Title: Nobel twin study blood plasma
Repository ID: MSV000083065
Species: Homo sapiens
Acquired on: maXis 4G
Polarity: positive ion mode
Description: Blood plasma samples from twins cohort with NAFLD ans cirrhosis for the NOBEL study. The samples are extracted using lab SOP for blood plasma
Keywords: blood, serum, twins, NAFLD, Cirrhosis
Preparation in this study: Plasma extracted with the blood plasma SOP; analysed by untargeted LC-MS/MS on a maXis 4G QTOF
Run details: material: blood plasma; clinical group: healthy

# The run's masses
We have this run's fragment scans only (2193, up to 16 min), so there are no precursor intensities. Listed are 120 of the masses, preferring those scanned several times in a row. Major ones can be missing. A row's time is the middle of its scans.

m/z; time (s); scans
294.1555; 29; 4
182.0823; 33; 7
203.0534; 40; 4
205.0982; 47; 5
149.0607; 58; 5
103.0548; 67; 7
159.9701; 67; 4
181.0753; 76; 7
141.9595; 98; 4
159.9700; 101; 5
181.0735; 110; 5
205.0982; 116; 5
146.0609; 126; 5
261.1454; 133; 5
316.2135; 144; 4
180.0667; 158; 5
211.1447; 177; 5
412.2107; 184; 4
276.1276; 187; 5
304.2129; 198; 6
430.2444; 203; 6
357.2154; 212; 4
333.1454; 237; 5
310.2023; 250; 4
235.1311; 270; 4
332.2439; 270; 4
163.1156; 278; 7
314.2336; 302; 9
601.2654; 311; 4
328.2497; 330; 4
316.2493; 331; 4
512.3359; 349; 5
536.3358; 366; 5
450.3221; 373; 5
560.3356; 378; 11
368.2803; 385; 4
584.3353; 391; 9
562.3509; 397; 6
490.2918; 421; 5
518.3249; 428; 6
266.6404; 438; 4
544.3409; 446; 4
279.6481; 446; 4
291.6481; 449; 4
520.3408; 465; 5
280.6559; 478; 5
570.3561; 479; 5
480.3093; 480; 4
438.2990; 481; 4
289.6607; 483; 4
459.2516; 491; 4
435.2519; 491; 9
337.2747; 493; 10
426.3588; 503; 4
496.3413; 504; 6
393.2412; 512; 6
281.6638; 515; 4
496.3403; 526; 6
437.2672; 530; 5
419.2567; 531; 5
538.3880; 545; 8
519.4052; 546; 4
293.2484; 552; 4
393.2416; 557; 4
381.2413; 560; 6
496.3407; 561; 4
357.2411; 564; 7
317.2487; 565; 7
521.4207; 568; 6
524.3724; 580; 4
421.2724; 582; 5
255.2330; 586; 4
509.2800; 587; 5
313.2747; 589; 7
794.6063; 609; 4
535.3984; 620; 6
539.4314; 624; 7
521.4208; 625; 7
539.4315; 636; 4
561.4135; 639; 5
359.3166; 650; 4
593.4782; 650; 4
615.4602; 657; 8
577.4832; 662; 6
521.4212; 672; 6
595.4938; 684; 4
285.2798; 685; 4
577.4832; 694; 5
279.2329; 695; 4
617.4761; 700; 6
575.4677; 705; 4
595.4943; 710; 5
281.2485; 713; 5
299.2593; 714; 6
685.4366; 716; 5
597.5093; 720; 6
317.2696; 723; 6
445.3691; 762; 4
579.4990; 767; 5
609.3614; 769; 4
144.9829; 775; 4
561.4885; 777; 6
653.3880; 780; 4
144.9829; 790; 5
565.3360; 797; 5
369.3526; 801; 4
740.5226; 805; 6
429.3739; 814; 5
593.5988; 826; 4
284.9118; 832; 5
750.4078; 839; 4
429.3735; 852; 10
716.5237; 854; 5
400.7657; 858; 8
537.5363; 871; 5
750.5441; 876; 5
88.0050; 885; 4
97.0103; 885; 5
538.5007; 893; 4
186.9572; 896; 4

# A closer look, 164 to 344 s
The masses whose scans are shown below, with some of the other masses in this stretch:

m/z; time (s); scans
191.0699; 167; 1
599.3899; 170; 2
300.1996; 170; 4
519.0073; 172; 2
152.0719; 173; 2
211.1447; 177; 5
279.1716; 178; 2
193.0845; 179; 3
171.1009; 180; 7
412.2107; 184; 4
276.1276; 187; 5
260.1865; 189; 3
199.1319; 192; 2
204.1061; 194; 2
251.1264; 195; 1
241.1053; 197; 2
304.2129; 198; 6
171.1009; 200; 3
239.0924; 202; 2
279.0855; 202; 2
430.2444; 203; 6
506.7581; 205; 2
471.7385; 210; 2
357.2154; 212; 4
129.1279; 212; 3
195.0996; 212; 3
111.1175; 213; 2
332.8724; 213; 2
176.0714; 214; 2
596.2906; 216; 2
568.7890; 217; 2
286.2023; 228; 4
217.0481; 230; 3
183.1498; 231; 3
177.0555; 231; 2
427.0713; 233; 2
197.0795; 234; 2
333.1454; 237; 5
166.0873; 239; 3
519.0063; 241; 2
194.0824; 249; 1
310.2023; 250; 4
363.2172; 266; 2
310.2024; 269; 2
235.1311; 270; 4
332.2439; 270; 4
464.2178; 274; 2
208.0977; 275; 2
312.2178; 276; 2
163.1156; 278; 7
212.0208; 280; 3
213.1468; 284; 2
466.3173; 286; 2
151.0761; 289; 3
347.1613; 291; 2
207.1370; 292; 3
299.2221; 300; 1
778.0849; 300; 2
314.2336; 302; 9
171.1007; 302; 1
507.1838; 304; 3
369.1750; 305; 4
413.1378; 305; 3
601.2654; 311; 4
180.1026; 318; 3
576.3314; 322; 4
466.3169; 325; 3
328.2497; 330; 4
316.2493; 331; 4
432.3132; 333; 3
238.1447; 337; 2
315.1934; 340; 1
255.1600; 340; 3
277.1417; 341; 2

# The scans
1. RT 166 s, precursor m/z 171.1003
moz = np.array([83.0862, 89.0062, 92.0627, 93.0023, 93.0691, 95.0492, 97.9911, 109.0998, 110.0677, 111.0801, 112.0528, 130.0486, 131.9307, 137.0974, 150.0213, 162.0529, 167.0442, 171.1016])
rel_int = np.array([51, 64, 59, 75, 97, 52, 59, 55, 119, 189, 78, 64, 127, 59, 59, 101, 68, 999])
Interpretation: Mass differences fit C2H4O2 to 111.0801. Low-mass fragments fit 83.0862 C6H11+.

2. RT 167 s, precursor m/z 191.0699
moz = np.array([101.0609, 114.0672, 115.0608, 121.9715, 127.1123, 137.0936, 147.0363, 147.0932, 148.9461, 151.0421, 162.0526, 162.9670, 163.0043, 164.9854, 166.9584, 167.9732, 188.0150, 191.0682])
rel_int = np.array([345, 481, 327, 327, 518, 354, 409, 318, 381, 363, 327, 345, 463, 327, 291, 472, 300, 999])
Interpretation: Low-mass fragments fit 101.0609 C5H9O2+.

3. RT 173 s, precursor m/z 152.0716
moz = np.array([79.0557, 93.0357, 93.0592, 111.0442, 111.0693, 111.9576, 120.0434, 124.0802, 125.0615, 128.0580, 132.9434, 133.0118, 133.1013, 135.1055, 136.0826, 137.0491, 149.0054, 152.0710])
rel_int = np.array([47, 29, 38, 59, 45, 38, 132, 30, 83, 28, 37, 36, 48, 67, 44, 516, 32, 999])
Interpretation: Tentative composition C8H10NO2+. A better scan would help confirm this.

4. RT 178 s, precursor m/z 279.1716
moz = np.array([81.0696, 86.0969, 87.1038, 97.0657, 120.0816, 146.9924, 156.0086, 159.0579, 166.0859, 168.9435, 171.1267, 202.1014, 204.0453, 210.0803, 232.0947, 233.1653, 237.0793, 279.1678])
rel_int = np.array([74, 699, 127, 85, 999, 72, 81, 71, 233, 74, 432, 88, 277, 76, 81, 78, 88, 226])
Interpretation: Ion C15H23N2O3+, likely [M+H]+ of C15H22N2O3; structure open. Estimated probability 0.80.
Assigned peaks:
81.0696: C6H9+ loss of C9H14N2O3
86.0969: C5H12N+ loss of C10H11NO3
97.0657: C6H9O+ loss of C9H14N2O2
120.0816: C8H10N+ loss of C7H13NO3
233.1653: C14H21N2O+ loss of CH2O2

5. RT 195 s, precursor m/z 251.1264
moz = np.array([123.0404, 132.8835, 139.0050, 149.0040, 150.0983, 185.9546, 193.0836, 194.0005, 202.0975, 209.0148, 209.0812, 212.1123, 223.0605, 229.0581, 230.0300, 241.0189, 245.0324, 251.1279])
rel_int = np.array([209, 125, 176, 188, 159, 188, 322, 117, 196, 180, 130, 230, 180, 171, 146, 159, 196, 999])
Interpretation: Tentative composition C12H20NaO4+. Another ion of the same compound would help confirm this. Much of the strong signal is not assigned to this ion.

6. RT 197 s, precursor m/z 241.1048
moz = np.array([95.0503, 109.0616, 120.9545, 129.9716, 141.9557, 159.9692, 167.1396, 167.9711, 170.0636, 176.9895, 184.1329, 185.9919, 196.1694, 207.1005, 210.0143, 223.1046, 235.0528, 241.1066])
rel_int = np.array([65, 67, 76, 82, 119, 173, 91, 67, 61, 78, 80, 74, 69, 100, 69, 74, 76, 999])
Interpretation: Mass differences fit C5H8O4 to 109.0616.

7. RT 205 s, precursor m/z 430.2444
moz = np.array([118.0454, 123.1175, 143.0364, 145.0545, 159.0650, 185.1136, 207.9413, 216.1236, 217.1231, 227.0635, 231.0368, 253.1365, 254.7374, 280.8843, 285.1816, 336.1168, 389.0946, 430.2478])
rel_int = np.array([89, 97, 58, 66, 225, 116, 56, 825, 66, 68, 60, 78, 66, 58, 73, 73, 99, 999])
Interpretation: [M+H]+ of C21H35NO8, probably COC(=O)CCC(=O)OCCN1C(C)(C)CC(OC(=O)CCC(=O)OC)CC1(C)C. A better scan would help confirm this. Estimated probability 0.73.
Assigned peaks:
123.1175: C9H15+
216.1236: C10H18NO4+
217.1231: C14H17O2+
430.2478: C21H36NO8+ precursor
Structure candidates for C21H35NO8 [M+H]+, most likely first:
COC(=O)CCC(=O)OCCN1C(C)(C)CC(OC(=O)CCC(=O)OC)CC1(C)C 73%
something else 27%

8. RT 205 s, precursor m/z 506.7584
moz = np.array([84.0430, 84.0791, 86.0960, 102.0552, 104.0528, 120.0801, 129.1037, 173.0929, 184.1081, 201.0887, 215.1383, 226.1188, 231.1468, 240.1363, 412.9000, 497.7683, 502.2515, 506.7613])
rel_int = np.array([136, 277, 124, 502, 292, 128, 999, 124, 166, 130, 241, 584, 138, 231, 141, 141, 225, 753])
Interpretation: Low-mass fragments fit 173.0929 C7H13N2O3+, 129.1037 C6H13N2O+, 102.0552 C4H8NO2+.

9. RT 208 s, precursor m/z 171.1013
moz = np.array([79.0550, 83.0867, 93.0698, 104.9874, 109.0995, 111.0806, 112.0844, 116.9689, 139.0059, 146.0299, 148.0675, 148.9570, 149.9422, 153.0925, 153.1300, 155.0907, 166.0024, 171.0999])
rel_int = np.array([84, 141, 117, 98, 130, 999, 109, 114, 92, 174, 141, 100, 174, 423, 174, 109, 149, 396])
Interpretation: Ion C9H15O3+, likely [M+H]+ of C9H14O3; structure open. Estimated probability 0.77.
Assigned peaks:
79.0550: C6H7+ loss of C3H8O3
83.0867: C6H11+ loss of C3H4O3
93.0698: C7H9+ loss of C2H6O3
111.0806: C7H11O+ loss of C2H4O2
153.0925: C9H13O2+ loss of H2O
Structure candidates for C9H14O3 [M+H]+, most likely first:
methyl 1,3-dimethyl-2-oxocyclopentane-1-carboxylate, COC(=O)C1(C)CCC(C)C1=O 7%
(1,3-dimethyl-2-oxocyclopentyl) acetate, CC(=O)OC1(C)CCC(C)C1=O 3%
something else 90%

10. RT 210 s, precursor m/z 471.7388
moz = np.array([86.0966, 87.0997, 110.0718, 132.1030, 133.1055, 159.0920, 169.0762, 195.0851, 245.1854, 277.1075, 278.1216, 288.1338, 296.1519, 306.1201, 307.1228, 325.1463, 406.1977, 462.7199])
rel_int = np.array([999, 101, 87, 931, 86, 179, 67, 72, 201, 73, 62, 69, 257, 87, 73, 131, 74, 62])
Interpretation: Low-mass fragments fit 159.0920 C10H11N2+, 132.1030 C6H14NO2+, 110.0718 C5H8N3+, 86.0966 C5H12N+. Often a marker: 159.0920 (tryptophan immonium), 86.0966 (leucine or isoleucine immonium); isomers are possible.

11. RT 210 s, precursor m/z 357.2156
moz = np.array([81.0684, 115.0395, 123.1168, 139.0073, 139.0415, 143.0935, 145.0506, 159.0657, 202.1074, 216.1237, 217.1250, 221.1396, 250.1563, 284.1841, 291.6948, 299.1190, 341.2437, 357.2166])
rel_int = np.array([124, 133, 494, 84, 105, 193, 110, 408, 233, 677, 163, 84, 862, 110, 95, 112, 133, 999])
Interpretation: Low-mass fragments fit 143.0935 C5H11N4O+, 123.1168 C9H15+, 115.0395 C5H7O3+.

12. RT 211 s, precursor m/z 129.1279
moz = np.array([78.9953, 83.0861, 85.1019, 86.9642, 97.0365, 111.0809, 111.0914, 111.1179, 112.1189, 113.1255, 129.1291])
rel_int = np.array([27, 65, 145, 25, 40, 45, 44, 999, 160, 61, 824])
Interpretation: Ion C8H17O+, likely [M+H]+ of C8H16O; structure open. Estimated probability 0.84.
Assigned peaks:
83.0861: C6H11+ loss of C2H6O
85.1019: C6H13+ loss of C2H4O
111.1179: C8H15+ loss of H2O
129.1291: C8H17O+ precursor

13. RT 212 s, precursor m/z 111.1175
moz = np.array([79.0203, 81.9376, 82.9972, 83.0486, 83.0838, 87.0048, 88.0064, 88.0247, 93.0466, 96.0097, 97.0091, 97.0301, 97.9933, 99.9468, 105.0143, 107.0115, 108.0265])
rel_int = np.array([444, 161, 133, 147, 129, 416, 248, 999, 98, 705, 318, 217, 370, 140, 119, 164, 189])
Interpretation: Tentative composition C8H15+. A better scan would help confirm this. Much of the strong signal is not assigned to this ion.

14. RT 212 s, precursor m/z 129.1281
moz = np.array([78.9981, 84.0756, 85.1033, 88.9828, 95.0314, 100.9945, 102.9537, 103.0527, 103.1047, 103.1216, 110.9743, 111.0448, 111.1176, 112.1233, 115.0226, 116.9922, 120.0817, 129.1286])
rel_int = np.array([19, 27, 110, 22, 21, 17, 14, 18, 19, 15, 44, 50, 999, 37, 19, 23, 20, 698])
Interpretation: Tentative composition C8H17O+. Another ion of the same compound would help confirm this. Estimated probability 0.58.
Assigned peaks:
111.1176: C8H15+ loss of H2O
129.1286: C8H17O+ precursor

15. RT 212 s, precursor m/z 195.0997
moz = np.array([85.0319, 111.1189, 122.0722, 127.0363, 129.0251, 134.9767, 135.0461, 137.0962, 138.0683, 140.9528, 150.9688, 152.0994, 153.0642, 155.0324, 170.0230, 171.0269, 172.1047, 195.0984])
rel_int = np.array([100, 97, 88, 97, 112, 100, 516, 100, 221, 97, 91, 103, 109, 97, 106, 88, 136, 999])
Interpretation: Mass differences fit C5H8 to 127.0363.

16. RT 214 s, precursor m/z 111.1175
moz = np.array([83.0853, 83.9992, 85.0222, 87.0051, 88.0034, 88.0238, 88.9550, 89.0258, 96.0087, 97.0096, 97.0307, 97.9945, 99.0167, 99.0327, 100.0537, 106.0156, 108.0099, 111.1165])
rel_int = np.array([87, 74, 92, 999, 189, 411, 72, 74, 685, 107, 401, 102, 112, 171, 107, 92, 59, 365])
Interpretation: Tentative composition C8H15+. A better scan would help confirm this. Much of the strong signal is not assigned to this ion.

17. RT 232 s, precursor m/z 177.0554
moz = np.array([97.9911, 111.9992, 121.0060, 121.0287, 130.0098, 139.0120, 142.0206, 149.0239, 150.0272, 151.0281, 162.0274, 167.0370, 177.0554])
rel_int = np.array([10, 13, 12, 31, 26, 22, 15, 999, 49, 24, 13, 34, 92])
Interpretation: Tentative composition C10H9O3+. This spectrum alone may not be enough to confirm it. Estimated probability 0.55.
Assigned peaks:
149.0239: C8H5O3+ loss of C2H4
177.0554: C10H9O3+ precursor
Structure candidates for C10H10O4 [M+H-H2O]+, most likely first:
Monoethyl phthalate, CCOC(=O)c1ccccc1C(=O)O 19%
something else 81%

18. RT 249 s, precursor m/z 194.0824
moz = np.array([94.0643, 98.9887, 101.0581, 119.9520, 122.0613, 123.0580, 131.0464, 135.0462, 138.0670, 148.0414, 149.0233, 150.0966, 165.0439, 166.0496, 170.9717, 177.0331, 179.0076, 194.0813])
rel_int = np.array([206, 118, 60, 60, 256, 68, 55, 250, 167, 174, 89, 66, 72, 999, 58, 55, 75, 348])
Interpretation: Tentative composition C10H12NO3+. A better scan would help confirm this.

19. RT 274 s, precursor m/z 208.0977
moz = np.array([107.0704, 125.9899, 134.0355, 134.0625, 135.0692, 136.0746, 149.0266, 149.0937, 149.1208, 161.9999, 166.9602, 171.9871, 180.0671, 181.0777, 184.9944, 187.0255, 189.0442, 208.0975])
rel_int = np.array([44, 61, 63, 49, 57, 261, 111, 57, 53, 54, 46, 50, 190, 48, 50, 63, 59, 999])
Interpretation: Tentative composition C11H14NO3+.

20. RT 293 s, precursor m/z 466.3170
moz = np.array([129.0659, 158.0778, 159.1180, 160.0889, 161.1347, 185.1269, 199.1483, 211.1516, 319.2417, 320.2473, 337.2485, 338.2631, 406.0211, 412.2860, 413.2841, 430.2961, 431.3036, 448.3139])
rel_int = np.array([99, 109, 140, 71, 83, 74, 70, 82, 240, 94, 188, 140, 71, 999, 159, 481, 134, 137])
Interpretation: Ion formula C26H44NO6+; adduct and structure open. Estimated probability 1.00.
Assigned peaks:
159.1180: C12H15+
199.1483: C15H19+
338.2631: C24H34O+•
412.2860: C26H38NO3+ loss of 3 H2O
430.2961: C26H40NO4+ loss of 2 H2O
431.3036: C26H41NO4+•
Structure candidates for C26H43NO6 [M+H]+, most likely first:
glycohyocholic acid, CC(CCC(=O)NCC(=O)O)C1CCC2C3C(O)C(O)C4CC(O)CCC4(C)C3CCC12C 15%
CC(CCC(=O)NCC(=O)O)C1CCC2C3(O)CCC4CC(O)CCC4(C)C3CC(O)C12C 5%
something else 80%

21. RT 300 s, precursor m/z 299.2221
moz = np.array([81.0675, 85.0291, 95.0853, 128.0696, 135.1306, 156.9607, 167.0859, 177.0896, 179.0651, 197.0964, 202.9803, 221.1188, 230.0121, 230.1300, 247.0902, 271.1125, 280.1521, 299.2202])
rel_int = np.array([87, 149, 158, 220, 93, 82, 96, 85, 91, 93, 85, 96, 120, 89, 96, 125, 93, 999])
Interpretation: Low-mass fragments fit 95.0853 C7H11+, 85.0291 C4H5O2+.

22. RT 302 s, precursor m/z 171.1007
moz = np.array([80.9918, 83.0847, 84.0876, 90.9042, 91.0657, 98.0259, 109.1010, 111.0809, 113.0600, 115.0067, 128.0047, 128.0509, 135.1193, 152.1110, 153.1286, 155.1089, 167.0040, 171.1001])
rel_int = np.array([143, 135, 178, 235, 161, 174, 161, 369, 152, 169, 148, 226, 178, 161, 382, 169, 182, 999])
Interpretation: Mass differences fit C2H4O2 to 111.0809. Low-mass fragments fit 109.1010 C8H13+.

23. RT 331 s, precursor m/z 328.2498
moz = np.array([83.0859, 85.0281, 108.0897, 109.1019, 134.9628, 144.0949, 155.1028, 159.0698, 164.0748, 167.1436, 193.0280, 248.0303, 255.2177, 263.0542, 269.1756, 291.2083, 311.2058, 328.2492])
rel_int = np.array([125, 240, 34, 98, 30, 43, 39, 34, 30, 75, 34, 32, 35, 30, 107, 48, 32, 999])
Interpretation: Tentative composition C18H34NO4+. Estimated probability 0.58.
Assigned peaks:
83.0859: C6H11+
85.0281: C4H5O2+
109.1019: C8H13+
144.0949: C11H12+•
167.1436: C11H19O+ loss of C7H15NO3
269.1756: C15H25O4+ loss of C3H9N
328.2492: C18H34NO4+ precursor

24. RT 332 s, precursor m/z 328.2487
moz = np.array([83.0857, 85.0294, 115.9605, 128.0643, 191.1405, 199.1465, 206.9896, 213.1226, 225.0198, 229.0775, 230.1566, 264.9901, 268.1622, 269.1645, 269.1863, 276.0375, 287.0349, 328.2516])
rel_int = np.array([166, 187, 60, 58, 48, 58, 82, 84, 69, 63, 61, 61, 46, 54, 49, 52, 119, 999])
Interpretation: Tentative composition C18H34NO4+.

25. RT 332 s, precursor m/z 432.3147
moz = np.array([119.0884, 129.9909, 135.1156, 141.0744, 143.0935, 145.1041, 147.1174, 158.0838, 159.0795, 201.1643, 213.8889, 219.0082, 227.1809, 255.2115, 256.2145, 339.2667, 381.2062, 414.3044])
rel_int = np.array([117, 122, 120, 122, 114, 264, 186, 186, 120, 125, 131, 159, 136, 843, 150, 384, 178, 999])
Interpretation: Mass differences fit H2O to 414.3044. Low-mass fragments fit 147.1174 C11H15+, 143.0935 C5H11N4O+.

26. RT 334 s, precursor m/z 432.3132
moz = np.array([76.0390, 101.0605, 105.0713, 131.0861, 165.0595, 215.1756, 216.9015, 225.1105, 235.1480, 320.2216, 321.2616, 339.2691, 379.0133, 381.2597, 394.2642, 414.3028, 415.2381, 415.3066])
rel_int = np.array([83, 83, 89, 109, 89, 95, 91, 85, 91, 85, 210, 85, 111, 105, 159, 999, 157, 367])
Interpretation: Ion formula C26H42NO4+; adduct and structure open.

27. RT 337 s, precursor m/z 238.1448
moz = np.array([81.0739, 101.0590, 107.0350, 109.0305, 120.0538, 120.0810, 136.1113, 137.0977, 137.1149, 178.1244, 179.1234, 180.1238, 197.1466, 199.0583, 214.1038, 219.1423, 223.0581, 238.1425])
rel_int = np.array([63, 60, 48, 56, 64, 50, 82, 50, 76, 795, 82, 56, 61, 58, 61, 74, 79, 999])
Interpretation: Mass differences fit C2H4O2 to 178.1244. Low-mass fragments fit 120.0810 C8H10N+.

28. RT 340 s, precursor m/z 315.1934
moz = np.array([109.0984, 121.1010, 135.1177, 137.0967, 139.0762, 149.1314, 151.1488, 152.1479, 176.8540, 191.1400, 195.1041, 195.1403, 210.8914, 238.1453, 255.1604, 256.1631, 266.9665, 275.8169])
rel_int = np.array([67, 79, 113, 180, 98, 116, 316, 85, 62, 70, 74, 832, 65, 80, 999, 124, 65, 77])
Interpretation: Low-mass fragments fit 151.1488 C11H19+, 135.1177 C10H15+.

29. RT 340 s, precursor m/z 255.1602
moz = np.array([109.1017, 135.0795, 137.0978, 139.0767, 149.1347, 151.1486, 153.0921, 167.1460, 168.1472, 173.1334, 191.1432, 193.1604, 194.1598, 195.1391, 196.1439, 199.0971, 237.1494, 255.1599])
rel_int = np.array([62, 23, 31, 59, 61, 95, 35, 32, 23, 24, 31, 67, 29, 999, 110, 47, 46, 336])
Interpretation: Ion C14H23O4+, likely [M+H]+ of C14H22O4; structure open. Estimated probability 0.89.
Assigned peaks:
109.1017: C8H13+ loss of C6H10O4
139.0767: C8H11O2+ loss of C6H12O2
151.1486: C11H19+ loss of C3H4O4
193.1604: C13H21O+ loss of CH2O3
195.1391: C12H19O2+ loss of C2H4O2
199.0971: C10H15O4+ loss of C4H8
237.1494: C14H21O3+ loss of H2O
255.1599: C14H23O4+ precursor

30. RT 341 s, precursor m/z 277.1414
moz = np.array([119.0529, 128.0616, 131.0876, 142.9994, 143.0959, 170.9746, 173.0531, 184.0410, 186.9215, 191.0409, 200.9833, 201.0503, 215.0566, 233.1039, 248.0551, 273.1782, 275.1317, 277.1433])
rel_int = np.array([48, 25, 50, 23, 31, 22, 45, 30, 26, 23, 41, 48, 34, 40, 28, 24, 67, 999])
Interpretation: Appears at about the same time as scan 29, and the two masses fit one molecule, C14H22O4, as [M+H]+ there and [M+Na]+ here. That would make the ion C14H22NaO4+.

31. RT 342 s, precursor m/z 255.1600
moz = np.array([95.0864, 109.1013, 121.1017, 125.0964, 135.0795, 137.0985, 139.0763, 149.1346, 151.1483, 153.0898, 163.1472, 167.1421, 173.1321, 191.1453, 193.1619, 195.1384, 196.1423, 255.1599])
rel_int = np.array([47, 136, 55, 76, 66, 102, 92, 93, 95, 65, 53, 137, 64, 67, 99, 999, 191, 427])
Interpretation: Ion C14H23O4+, likely [M+H]+ of C14H22O4; structure open. A better scan would help confirm this. Estimated probability 0.76.
Assigned peaks:
95.0864: C7H11+ loss of C7H12O4
109.1013: C8H13+ loss of C6H10O4
121.1017: C9H13+ loss of C5H10O4
125.0964: C8H13O+ loss of C6H10O3
139.0763: C8H11O2+ loss of C6H12O2
151.1483: C11H19+ loss of C3H4O4
195.1384: C12H19O2+ loss of C2H4O2
255.1599: C14H23O4+ precursor

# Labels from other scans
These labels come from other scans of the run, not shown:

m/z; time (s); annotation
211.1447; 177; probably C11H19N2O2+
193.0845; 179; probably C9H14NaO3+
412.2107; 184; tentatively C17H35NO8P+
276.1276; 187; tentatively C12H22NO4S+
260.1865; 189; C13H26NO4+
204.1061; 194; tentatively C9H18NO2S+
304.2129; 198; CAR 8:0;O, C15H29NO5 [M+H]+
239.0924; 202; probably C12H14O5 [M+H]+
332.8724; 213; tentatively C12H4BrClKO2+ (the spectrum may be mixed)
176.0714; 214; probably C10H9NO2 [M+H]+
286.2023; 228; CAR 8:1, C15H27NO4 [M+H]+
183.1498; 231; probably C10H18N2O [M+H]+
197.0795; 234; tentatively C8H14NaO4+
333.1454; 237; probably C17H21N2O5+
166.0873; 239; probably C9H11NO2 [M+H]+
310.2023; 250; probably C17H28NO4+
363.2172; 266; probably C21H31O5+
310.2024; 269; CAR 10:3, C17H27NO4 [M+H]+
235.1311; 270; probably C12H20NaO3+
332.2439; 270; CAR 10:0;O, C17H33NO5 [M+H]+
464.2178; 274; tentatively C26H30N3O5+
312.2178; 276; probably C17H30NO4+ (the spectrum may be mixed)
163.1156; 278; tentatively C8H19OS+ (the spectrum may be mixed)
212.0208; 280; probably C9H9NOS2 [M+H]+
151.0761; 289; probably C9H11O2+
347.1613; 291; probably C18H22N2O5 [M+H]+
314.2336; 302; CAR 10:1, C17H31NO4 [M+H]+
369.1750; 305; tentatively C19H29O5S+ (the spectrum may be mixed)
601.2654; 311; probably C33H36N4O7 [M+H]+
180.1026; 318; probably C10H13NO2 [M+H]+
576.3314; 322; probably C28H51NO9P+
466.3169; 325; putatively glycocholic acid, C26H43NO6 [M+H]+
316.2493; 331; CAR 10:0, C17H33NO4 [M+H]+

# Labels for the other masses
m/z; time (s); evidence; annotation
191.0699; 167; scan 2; unknown
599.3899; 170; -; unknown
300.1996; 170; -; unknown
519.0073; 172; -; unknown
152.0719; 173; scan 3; tentatively C8H10NO2+
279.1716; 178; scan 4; probably C15H22N2O3 [M+H]+
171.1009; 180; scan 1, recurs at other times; unknown (perhaps background, or a peak's tail)
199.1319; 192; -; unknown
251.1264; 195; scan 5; tentatively C12H20NaO4+ (the spectrum may be mixed)
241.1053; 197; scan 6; unknown
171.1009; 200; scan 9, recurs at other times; probably C9H14O3 [M+H]+ (perhaps background, or a peak's tail)
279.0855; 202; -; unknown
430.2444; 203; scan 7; likely COC(=O)CCC(=O)OCCN1C(C)(C)CC(OC(=O)CCC(=O)OC)CC1(C)C, C21H35NO8 [M+H]+, usually a lab contaminant
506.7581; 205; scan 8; unknown
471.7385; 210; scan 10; unknown
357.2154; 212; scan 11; unknown
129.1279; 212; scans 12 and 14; probably C8H16O [M+H]+
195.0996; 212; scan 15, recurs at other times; unknown (perhaps background, or a peak's tail)
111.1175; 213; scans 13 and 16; tentatively C8H15+ (the spectrum may be mixed)
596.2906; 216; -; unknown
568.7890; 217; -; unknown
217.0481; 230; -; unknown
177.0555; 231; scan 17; tentatively C10H9O3+
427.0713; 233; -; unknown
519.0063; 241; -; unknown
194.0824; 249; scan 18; tentatively C10H12NO3+
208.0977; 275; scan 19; tentatively C11H14NO3+
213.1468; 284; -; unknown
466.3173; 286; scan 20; C26H44NO6+
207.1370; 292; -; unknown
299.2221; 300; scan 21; unknown
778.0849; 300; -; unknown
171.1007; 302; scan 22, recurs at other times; unknown (perhaps background, or a peak's tail)
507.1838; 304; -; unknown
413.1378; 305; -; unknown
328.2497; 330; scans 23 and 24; tentatively C18H34NO4+
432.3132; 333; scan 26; probably C26H42NO4+
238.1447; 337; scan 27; unknown
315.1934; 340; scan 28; unknown
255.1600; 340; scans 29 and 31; probably C14H22O4 [M+H]+
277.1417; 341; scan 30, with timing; probably [M+Na]+ of the molecule that gives 255.1600 (C14H22O4)

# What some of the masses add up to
- At 340 s, 2 masses probably come from one molecule, C14H22O4: 255.1600 [M+H]+ and 277.1417 [M+Na]+.